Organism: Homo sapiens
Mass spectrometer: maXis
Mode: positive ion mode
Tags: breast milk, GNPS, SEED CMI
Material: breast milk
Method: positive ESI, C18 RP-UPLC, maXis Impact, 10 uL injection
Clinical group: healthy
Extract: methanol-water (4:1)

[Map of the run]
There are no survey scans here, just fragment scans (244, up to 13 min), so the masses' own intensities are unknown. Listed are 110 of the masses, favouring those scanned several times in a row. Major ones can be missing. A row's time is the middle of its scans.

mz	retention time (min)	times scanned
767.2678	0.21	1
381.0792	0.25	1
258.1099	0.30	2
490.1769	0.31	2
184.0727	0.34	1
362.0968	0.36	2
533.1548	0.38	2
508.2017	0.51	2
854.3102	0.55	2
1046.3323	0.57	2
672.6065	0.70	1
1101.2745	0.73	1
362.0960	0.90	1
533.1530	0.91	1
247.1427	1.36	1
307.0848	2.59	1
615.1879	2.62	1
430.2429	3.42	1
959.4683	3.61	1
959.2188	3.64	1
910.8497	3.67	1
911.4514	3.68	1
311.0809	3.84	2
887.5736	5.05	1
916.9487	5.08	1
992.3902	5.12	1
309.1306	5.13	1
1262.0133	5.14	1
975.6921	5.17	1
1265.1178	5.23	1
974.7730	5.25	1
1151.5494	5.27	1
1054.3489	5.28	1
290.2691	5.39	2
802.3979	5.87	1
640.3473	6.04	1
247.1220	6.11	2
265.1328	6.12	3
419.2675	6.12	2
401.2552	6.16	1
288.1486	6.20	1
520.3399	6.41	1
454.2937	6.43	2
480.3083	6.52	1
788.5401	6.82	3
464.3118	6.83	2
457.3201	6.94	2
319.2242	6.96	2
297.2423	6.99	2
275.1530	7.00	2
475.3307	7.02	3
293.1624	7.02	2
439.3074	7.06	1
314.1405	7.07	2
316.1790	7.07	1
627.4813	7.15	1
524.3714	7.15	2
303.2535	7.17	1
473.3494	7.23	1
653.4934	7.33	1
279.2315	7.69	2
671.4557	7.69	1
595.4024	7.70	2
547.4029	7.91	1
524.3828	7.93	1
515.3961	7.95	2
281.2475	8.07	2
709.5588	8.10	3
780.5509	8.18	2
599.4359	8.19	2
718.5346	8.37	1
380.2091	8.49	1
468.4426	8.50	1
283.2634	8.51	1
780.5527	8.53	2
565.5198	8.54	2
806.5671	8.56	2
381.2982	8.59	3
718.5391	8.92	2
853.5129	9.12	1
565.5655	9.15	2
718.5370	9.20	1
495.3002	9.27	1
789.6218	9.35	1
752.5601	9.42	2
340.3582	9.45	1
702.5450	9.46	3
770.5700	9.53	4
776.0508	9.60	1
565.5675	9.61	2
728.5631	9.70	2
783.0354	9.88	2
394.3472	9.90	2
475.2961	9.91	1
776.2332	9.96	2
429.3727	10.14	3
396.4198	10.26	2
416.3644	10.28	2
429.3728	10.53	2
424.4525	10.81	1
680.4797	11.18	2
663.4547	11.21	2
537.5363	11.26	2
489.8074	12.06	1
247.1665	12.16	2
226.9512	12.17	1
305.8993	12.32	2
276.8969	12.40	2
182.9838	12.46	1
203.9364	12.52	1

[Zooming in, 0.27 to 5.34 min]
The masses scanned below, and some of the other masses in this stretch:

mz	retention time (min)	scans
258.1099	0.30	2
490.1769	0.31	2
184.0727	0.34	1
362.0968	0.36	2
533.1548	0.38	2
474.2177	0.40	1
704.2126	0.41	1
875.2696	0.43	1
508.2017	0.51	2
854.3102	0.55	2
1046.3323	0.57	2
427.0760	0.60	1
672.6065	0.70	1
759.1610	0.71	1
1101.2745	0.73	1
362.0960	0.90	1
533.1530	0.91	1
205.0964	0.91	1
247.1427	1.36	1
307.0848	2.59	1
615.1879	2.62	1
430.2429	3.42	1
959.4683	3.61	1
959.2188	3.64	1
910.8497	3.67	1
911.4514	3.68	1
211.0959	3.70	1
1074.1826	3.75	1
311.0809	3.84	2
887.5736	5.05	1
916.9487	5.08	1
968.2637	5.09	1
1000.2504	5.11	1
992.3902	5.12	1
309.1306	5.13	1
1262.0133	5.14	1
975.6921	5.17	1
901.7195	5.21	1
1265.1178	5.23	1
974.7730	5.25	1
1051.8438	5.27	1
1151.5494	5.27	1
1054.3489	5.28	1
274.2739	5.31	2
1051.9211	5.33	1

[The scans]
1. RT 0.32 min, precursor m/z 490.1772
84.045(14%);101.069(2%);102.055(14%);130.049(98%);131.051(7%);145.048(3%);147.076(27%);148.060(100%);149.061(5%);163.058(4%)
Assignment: Probably not a sample metabolite as such: magnesium adduct ion, MgC17H30N4O11+. Confidence 0.56.

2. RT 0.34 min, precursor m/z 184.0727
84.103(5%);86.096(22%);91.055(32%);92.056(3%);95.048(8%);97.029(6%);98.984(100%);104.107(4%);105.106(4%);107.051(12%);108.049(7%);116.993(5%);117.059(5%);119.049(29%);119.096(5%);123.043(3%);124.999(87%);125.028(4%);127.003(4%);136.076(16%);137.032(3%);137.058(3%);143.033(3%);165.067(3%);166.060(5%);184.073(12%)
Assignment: Likely Phosphocholine, C[N+](C)(C)CCOP(=O)([O-])O (C5H15NO4P, [M]+). Confidence 0.90.
Assigned peaks: 86.096: C5H12N+ loss of H3PO4 | 98.984: H4O4P+ loss of C5H11N | 104.107: C5H14NO+ choline | 124.999: C2H6O4P+ loss of C3H9N | 184.073: C5H15NO4P+ (precursor)
Structure candidates for C5H14NO4P [M]+, most likely first: 0.90 Phosphocholine, C[N+](C)(C)CCOP(=O)([O-])O | 0.10 none of these

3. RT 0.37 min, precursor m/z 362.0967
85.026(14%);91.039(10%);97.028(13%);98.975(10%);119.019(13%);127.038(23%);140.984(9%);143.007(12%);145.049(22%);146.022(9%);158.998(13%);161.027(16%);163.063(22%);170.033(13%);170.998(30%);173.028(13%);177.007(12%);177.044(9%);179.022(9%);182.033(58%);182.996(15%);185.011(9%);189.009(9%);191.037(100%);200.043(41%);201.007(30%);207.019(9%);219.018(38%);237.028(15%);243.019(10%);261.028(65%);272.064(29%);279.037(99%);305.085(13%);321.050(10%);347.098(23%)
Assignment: Neutral losses: C6H10O5 to 200.043, C6H12O6 to 182.033. Fragments with one fitting formula: 91.039 C3H7O3+. No formula scored well. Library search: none.

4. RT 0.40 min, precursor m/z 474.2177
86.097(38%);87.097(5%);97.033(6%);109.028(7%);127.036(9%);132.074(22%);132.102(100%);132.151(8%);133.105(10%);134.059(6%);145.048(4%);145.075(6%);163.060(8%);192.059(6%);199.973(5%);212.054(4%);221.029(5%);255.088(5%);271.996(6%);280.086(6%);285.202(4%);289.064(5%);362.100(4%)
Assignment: Fragments with one fitting formula: 109.028 C6H5O2+, 86.097 C5H12N+. Possible markers: 86.097 (leucine or isoleucine immonium). No formula scored well. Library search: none.

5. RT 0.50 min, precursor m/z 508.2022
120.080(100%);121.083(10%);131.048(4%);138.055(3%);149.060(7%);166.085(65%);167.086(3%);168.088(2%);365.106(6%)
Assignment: Ion formula probably C21H34NO13+. This ion alone may not settle the call. Confidence 0.73.
Assigned peaks: 120.080: C8H10N+ | 149.060: C9H9O2+ | 365.106: C14H21O11+

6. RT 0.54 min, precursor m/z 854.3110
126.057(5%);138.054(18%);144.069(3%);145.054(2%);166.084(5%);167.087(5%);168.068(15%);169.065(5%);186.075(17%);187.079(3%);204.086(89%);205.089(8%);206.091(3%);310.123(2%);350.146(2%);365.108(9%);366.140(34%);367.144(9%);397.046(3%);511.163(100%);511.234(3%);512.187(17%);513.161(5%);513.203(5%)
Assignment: Ion formula C32H56NO25+; adduct and structure open. A better scan would help confirm this.

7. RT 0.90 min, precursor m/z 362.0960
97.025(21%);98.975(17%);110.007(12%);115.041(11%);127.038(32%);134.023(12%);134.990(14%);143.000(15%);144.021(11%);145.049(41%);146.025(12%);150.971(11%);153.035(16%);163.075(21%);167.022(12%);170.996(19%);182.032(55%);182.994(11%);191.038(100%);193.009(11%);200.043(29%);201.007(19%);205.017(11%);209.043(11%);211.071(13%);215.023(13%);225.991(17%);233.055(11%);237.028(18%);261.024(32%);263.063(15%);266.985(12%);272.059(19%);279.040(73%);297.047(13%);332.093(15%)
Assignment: Neutral losses: C6H10O5 to 200.043, C6H12O6 to 182.032. No formula scored well. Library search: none.

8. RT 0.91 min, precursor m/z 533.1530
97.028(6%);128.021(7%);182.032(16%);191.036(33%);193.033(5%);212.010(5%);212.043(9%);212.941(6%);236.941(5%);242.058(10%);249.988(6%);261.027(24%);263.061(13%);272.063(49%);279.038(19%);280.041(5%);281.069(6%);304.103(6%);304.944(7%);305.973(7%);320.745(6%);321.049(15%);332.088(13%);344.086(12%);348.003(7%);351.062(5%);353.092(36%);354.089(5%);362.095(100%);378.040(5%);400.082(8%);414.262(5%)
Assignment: Formula candidates: C26H26N2NaO9+, score 0.15. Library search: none.

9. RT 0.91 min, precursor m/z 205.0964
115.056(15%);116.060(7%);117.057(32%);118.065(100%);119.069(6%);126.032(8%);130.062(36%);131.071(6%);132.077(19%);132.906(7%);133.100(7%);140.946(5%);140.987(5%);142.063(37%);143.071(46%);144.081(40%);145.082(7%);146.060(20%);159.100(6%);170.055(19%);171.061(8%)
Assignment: [M+H]+ of C11H12N2O2; best candidate, uncertain: Tryptophan, NC(Cc1c[nH]c2ccccc12)C(=O)O. Confidence 0.64. Class: Indoles and derivatives. A better scan would help confirm this.
Assigned peaks: 117.057: C8H7N+• | 118.065: C8H8N+ loss of C3H5NO2 | 144.081: C10H10N+ loss of CH3NO2 | 146.060: C9H8NO+ loss of C2H5NO
Structure candidates for C11H12N2O2 [M+H]+, most likely first: 0.64 Tryptophan, NC(Cc1c[nH]c2ccccc12)C(=O)O | 0.36 none of these

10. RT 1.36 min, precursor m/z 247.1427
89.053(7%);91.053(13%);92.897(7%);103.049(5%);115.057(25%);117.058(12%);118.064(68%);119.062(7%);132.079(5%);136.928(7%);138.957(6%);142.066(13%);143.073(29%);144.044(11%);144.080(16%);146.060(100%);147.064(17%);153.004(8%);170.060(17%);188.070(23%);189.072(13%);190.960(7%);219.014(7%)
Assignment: Ion formula probably C14H19N2O2+. A better scan would help confirm this. Confidence 0.66.
Assigned peaks: 103.049: C3H7N2O2+ | 117.058: C8H7N+• | 142.066: C10H8N+ | 143.073: C10H9N+• | 144.044: C9H6NO+ | 144.080: C10H10N+ | 146.060: C9H8NO+ | 170.060: C11H8NO+ | 188.070: C11H10NO2+ loss of C3H9N

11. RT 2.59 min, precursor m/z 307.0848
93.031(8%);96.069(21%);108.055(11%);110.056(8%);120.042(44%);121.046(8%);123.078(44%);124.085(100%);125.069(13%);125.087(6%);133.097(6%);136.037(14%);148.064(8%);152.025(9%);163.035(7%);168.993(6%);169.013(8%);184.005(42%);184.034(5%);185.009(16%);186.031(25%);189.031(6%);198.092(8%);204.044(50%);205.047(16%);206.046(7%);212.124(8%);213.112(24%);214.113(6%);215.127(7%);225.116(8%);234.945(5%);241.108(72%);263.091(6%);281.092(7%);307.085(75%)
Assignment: Ion formula C13H15N4O3S+; adduct and structure open. Confidence 0.97. Class: Benzene and substituted derivatives. A better scan would help confirm this.
Assigned peaks: 123.078: C6H9N3+• | 136.037: C5H4N4O+• | 184.005: C7H6NO3S+ | 204.044: C6H10N3O3S+ | 241.108: C13H13N4O+ loss of H2O2S | 307.085: C13H15N4O3S+ (precursor)

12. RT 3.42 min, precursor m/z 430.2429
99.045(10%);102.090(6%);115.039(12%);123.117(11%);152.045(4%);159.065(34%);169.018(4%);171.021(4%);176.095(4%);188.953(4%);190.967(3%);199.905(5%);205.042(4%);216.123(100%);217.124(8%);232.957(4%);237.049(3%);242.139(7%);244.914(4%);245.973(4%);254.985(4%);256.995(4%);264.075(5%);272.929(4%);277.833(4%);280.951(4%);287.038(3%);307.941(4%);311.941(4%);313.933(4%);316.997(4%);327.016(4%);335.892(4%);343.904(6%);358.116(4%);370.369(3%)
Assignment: Ion formula probably C21H36NO8+. A better scan would help confirm this. Confidence 0.80.
Assigned peaks: 115.039: C5H7O3+ | 123.117: C9H15+ | 159.065: C7H11O4+ | 216.123: C10H18NO4+ | 242.139: C12H20NO4+

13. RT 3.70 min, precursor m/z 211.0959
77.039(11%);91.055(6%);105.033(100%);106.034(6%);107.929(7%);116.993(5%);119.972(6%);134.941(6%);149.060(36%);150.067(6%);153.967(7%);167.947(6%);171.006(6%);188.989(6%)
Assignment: [M+H]+ of C11H14O4; best candidate, uncertain: 2-(2-Hydroxyethoxy)ethyl benzoate, O=C(OCCOCCO)c1ccccc1. Confidence 0.70. Class: Benzene and substituted derivatives. A better scan would help confirm this.
Assigned peaks: 77.039: C6H5+ | 91.055: C7H7+ | 105.033: C7H5O+ | 149.060: C9H9O2+ loss of C2H6O2
Structure candidates for C11H14O4 [M+H]+, most likely first: 0.70 2-(2-Hydroxyethoxy)ethyl benzoate, O=C(OCCOCCO)c1ccccc1 | 0.30 none of these

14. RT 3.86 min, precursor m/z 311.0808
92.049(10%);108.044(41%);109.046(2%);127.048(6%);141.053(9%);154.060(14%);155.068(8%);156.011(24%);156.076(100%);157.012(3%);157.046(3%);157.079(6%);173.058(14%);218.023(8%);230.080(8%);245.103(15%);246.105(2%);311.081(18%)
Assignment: Likely Sulfadimethoxine, COc1cc(NS(=O)(=O)c2ccc(N)cc2)nc(OC)n1 (C12H14N4O4S, [M+H]+). Confidence 0.78. Class: Benzene and substituted derivatives.
Assigned peaks: 92.049: C6H6N+ (*c1ccc(N)cc1) | 108.044: C6H6NO+ | 154.060: C6H8N3O2+ (*Nc1cc(OC)nc(OC)n1) | 156.011: C6H6NO2S+ (*S(=O)(=O)c1ccc(N)cc1) | 156.076: C6H10N3O2+ (*Nc1cc(OC)nc(OC)n1) | 173.058: C9H7N3O+• | 218.023: C6H8N3O4S+ (*S(=O)(=O)Nc1cc(OC)nc(OC)n1) | 245.103: C12H13N4O2+ loss of H2O2S | 311.081: C12H15N4O4S+ (precursor)
Structure candidates for C12H14N4O4S [M+H]+, most likely first: 0.78 Sulfadimethoxine, COc1cc(NS(=O)(=O)c2ccc(N)cc2)nc(OC)n1 | 0.09 sulphamoprine, COc1cc(OC)nc(NS(=O)(=O)c2ccc(N)cc2)n1 | 0.05 Sulfadoxine, COc1ncnc(NS(=O)(=O)c2ccc(N)cc2)c1OC | 0.08 none of these

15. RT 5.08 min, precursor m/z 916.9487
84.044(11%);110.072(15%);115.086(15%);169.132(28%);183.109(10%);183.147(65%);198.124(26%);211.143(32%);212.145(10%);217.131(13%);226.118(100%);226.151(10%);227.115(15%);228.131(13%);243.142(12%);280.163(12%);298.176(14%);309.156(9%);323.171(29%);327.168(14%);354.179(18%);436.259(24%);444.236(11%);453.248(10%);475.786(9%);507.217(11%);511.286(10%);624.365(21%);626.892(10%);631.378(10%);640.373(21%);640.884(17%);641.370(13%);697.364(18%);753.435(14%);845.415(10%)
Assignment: Fragments with one fitting formula: 115.086 C5H11N2O+, 84.044 C4H6NO+. No formula scored well. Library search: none.

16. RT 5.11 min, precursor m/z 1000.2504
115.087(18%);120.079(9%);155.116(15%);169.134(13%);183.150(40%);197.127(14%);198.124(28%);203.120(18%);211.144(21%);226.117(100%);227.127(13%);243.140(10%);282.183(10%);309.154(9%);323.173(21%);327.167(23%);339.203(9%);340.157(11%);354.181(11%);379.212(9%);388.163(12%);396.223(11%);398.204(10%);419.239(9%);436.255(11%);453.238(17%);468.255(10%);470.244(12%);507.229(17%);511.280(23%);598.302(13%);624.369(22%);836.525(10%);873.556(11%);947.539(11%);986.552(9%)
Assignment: Fragments with one fitting formula: 169.134 C9H17N2O+, 115.087 C5H11N2O+. No formula scored well. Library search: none.

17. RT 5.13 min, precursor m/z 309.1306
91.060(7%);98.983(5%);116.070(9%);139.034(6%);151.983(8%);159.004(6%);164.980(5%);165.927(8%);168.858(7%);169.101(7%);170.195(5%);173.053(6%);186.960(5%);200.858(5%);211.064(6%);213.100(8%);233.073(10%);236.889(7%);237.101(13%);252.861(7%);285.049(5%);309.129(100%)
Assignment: Ion formula C14H22NaO6+; adduct and structure open. This ion alone may not settle the call.

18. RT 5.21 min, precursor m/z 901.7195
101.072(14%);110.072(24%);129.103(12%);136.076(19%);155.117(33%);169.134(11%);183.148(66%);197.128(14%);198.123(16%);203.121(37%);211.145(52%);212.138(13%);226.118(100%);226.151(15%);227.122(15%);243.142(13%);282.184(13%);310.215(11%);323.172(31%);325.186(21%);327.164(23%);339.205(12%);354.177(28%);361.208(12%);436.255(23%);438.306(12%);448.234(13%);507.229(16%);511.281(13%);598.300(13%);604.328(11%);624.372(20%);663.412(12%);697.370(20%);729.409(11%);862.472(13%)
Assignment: Fragments with one fitting formula: 169.134 C9H17N2O+, 136.076 C8H10NO+, 129.103 C6H13N2O+. Possible markers: 136.076 (tyrosine immonium). No formula scored well. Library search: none.

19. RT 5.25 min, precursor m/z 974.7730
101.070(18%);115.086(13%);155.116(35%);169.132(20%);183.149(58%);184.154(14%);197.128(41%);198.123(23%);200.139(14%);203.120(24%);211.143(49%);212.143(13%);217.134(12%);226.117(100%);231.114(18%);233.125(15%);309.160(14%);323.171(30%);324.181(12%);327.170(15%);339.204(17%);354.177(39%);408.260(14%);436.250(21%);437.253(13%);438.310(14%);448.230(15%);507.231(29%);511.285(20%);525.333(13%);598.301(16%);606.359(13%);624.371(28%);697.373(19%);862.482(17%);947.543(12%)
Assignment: Fragments with one fitting formula: 115.086 C5H11N2O+. No formula scored well. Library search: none.

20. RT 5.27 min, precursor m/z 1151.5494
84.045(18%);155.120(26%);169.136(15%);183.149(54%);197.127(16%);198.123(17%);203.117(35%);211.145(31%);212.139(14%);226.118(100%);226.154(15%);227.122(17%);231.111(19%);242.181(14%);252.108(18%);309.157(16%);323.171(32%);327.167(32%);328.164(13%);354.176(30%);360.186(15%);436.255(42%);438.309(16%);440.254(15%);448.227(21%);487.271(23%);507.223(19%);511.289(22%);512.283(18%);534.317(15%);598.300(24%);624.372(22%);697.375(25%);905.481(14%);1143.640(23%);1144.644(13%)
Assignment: Fragments with one fitting formula: 84.045 C4H6NO+. Possible markers: 84.045 (glutamate or glutamine fragment). No formula scored well. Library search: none.

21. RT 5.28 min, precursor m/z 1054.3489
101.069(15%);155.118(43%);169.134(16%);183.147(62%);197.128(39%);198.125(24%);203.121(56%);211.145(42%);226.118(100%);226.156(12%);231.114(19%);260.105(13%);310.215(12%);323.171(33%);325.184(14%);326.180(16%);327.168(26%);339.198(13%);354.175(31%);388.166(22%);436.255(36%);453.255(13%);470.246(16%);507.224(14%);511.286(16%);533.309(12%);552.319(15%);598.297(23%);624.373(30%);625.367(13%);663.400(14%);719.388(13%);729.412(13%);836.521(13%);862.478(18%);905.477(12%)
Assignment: Fragments with one fitting formula: 169.134 C9H17N2O+, 155.118 C8H15N2O+. No formula scored well. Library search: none.

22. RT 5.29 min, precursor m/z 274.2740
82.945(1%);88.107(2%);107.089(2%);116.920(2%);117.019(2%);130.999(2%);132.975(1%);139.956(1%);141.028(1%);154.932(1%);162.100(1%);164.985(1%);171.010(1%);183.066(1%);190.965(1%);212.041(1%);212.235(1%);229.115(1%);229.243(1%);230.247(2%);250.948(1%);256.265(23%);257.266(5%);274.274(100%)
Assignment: Ion formula C16H36NO2+; adduct and structure open. A better scan would help confirm this.

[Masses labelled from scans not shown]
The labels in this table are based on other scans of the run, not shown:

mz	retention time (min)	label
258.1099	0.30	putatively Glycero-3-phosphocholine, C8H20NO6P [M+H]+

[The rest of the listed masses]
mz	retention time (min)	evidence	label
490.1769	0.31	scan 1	probably a magnesium adduct ion
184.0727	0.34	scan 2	likely Phosphocholine, C5H15NO4P [M]+
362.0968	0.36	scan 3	not assigned
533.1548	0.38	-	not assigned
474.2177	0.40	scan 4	not assigned
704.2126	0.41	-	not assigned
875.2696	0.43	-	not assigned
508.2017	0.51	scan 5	tentatively C21H34NO13+
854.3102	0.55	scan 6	probably C32H56NO25+
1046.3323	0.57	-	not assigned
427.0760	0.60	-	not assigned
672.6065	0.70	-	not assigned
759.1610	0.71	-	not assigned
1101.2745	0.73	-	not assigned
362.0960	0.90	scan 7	not assigned
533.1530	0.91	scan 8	not assigned
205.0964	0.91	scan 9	tentatively Tryptophan, C11H12N2O2 [M+H]+
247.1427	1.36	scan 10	tentatively C14H19N2O2+
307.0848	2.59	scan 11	probably C13H15N4O3S+
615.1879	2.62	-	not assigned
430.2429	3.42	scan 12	tentatively C21H36NO8+
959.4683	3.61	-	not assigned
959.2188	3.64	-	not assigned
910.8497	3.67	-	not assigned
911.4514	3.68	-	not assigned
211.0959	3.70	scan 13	tentatively 2-(2-Hydroxyethoxy)ethyl benzoate, C11H14O4 [M+H]+, usually a lab contaminant
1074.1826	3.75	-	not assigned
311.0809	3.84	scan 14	likely Sulfadimethoxine, C12H14N4O4S [M+H]+, often an added standard
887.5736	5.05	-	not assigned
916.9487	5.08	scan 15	not assigned
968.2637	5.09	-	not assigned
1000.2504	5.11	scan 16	not assigned
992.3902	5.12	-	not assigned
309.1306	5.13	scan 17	probably C14H22NaO6+
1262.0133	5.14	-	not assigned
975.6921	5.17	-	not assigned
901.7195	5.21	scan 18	not assigned
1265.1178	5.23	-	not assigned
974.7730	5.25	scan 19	not assigned
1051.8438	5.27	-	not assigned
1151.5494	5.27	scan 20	not assigned
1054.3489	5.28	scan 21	not assigned
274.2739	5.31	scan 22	probably C16H36NO2+
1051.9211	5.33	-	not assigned